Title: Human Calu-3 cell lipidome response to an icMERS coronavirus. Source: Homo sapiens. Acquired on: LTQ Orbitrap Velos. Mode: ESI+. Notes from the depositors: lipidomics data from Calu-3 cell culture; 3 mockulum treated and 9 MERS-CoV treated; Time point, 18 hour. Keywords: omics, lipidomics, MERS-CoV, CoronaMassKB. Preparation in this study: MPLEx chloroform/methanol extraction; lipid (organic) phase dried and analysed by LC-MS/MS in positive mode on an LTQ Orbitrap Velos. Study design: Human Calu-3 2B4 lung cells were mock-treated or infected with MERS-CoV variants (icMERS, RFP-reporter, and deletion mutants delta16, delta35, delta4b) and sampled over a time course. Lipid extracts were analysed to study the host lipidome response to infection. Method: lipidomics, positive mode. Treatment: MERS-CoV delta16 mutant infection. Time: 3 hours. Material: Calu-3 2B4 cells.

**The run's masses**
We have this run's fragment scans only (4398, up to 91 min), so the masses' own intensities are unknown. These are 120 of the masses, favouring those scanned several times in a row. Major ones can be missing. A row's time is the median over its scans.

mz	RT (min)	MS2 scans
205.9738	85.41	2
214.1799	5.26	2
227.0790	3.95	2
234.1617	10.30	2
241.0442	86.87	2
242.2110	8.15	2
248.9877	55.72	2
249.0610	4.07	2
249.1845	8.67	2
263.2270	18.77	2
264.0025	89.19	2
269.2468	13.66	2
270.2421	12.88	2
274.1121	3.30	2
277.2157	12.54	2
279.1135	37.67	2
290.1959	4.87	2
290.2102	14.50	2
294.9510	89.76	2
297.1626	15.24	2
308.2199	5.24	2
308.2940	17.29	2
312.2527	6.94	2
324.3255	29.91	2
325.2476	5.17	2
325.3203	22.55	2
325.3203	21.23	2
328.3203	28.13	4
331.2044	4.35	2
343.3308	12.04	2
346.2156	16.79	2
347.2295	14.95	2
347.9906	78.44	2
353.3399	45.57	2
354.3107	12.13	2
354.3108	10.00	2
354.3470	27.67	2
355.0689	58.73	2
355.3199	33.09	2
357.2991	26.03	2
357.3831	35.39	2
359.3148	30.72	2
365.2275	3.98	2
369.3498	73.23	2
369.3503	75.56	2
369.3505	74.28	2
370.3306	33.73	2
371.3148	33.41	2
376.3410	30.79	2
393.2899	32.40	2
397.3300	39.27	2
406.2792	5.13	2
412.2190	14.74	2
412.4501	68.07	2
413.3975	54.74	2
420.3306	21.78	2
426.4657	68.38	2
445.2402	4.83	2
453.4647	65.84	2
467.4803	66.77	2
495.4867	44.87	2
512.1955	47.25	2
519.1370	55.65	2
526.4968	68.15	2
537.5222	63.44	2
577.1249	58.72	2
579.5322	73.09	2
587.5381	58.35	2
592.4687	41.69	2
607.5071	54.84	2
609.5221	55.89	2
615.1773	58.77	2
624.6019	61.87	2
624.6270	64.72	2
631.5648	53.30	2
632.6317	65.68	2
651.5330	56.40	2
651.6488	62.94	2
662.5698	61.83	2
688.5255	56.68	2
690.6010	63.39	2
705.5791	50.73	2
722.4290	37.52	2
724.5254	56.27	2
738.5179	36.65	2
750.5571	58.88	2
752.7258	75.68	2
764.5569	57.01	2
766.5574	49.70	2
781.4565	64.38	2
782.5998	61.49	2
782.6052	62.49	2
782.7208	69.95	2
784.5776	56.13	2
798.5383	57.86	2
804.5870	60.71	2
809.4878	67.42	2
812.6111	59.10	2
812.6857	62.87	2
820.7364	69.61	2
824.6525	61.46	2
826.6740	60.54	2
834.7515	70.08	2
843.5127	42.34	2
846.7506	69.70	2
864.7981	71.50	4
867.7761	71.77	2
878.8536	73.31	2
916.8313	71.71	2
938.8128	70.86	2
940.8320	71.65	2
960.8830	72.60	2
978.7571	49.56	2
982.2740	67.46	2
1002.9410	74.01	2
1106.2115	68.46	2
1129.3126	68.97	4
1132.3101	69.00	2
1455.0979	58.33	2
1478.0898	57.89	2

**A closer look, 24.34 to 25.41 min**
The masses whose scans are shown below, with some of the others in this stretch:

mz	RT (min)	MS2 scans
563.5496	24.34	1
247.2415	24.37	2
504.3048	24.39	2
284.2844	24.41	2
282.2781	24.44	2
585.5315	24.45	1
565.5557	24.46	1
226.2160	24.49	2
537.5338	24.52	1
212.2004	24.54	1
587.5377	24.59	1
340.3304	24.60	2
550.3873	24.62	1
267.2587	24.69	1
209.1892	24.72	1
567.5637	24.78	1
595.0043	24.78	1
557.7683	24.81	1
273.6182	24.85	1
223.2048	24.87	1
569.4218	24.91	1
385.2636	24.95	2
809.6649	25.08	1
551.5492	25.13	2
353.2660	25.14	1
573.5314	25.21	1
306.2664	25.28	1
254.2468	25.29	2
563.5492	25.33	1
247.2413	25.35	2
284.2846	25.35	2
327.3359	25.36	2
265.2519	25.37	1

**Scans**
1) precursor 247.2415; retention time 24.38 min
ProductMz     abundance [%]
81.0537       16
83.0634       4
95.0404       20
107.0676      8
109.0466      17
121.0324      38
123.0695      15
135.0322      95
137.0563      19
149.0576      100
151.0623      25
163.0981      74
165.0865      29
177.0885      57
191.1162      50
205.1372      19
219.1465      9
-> The ion is C18H31+. A better scan would help confirm this. Much of the strong signal is not assigned to this ion.

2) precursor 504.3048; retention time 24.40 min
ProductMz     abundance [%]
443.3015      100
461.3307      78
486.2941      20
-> Precursor loses H2O to 486.2941. Probably LPE 18:0, C23H48NO7P, as [M+Na]+. A better scan would help confirm this.

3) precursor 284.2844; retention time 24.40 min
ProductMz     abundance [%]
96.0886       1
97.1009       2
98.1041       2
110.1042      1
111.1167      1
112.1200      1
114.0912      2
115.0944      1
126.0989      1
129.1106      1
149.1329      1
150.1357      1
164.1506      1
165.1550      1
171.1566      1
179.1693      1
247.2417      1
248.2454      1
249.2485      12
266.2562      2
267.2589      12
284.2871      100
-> Precursor loses NH3 to 267.2589, H2O + NH3 to 249.2485.

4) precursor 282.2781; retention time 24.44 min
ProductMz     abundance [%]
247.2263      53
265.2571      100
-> The ion is C18H36NO+. A better scan would help confirm this. Much of the strong signal is not assigned to this ion.

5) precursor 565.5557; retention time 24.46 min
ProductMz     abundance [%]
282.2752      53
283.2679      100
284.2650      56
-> Tentative composition C36H71N2O2+. The selected precursor is its M+2 isotope peak.

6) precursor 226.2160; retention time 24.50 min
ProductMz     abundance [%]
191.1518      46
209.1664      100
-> The ion is C14H28NO+. A better scan would help confirm this. Much of the strong signal is not assigned to this ion.

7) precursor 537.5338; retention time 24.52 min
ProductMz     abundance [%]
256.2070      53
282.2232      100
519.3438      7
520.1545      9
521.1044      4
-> Tentative composition C34H69N2O2+. A better scan would help confirm this.

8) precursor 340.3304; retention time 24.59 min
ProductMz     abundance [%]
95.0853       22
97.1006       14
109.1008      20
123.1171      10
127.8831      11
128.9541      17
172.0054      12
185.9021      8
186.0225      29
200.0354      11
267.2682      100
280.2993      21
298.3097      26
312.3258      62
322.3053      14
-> By mass alone: 123.1171 C9H15+, 109.1008 C8H13+, 97.1006 C7H13+, 95.0853 C7H11+. Candidate ion formulas, none certain: C20H42N3O+, score 0.32.

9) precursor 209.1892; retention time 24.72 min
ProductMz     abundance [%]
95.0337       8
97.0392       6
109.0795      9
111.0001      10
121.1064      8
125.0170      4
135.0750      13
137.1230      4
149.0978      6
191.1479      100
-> The ion is C14H25O+. A better scan would help confirm this. Much of the strong signal is not assigned to this ion.

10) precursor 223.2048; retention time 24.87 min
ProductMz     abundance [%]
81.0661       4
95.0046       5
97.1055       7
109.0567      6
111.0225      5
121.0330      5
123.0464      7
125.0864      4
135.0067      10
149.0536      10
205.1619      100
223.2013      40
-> Tentative composition C15H27O+. Much of the strong signal is not assigned to this ion.

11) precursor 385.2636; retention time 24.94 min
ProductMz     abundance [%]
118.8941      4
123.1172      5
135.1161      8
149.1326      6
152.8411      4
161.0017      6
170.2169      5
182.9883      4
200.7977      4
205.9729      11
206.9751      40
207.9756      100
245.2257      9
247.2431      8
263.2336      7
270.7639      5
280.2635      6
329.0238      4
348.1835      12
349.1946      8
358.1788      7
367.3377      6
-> By mass alone: 149.1326 C11H17+, 135.1161 C10H15+.

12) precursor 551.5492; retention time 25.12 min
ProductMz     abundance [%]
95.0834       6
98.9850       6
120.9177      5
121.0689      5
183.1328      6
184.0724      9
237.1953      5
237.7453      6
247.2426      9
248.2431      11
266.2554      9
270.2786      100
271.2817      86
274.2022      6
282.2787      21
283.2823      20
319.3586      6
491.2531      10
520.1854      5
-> Tentative composition C35H71N2O2+. Much of the strong signal is not assigned to this ion.

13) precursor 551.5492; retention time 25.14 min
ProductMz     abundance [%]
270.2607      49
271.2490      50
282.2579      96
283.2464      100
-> The ion is C35H71N2O2+. A better scan would help confirm this. Much of the strong signal is not assigned to this ion.

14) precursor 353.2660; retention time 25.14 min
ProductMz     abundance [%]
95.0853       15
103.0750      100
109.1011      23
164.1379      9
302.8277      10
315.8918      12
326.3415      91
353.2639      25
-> By mass alone: 109.1011 C8H13+, 103.0750 C5H11O2+, 95.0853 C7H11+.

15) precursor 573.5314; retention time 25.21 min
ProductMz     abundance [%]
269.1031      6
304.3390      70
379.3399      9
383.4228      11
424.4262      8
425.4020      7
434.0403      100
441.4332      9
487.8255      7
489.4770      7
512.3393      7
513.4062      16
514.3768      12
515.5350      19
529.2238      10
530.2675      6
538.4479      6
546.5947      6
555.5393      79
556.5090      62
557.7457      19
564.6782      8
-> The ion is C35H70N2NaO2+. This ion alone may not settle the call. Much of the strong signal is not assigned to this ion.

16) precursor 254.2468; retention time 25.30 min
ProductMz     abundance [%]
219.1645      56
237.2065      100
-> The ion is C16H32NO+. A better scan would help confirm this.

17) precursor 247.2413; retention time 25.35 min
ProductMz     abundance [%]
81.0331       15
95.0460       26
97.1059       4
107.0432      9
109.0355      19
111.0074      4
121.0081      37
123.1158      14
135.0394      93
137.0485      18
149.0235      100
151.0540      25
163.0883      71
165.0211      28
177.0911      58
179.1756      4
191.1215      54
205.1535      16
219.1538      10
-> The ion is C18H31+. A better scan would help confirm this. Much of the strong signal is not assigned to this ion.

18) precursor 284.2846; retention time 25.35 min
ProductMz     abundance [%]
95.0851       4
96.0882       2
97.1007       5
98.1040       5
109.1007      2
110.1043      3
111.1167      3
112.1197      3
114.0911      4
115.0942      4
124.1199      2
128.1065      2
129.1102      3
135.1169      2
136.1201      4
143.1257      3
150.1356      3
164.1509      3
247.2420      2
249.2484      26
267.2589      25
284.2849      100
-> Precursor loses NH3 to 267.2589, H2O + NH3 to 249.2484.

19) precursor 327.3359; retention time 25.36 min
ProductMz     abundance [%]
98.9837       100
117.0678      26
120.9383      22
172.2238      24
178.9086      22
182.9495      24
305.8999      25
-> Tentative composition C20H43N2O+. A better scan would help confirm this.

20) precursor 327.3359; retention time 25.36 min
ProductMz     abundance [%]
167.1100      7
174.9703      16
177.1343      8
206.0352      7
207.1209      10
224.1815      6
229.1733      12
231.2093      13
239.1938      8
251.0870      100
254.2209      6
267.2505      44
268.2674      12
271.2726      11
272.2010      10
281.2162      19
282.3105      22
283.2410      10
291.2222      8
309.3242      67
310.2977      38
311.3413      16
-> Tentative composition C20H43N2O+. A better scan would help confirm this.

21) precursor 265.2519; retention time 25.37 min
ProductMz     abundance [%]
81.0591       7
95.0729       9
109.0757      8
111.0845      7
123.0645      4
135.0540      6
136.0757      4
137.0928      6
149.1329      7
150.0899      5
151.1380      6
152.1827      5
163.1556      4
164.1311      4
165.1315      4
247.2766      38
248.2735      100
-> Tentative composition C18H33O+. This ion alone may not settle the call.

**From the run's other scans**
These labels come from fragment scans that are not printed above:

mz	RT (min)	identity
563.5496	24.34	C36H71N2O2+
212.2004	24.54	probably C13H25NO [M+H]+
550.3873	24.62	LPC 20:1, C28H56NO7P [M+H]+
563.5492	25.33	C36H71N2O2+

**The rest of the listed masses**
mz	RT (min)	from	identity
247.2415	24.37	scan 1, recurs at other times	probably C18H31+ (the spectrum may be mixed) (perhaps background, or a peak's tail)
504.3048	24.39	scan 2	likely LPE 18:0, C23H48NO7P [M+Na]+
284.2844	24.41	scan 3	unlabelled
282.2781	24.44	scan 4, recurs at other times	probably C18H36NO+ (the spectrum may be mixed) (perhaps background, or a peak's tail)
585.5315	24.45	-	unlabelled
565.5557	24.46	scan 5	perhaps an isotope peak of C36H71N2O2+
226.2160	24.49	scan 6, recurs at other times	probably C14H28NO+ (the spectrum may be mixed) (perhaps background, or a peak's tail)
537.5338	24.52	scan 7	tentatively C34H69N2O2+
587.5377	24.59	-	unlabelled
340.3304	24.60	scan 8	unlabelled
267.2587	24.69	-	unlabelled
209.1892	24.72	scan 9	probably C14H25O+ (the spectrum may be mixed)
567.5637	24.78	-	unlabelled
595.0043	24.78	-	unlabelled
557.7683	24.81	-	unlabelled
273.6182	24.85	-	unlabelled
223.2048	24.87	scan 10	tentatively C15H27O+ (the spectrum may be mixed)
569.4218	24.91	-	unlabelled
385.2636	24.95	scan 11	unlabelled
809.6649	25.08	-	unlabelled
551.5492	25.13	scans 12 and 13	tentatively C35H71N2O2+ (the spectrum may be mixed)
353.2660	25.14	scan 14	unlabelled
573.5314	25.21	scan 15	probably C35H70N2NaO2+ (the spectrum may be mixed)
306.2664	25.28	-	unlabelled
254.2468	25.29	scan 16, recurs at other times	probably C16H32NO+ (perhaps background, or a peak's tail)
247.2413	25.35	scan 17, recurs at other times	probably C18H31+ (the spectrum may be mixed) (perhaps background, or a peak's tail)
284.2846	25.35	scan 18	unlabelled
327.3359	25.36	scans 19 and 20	tentatively C20H43N2O+
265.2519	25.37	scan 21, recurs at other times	tentatively C18H33O+ (perhaps background, or a peak's tail)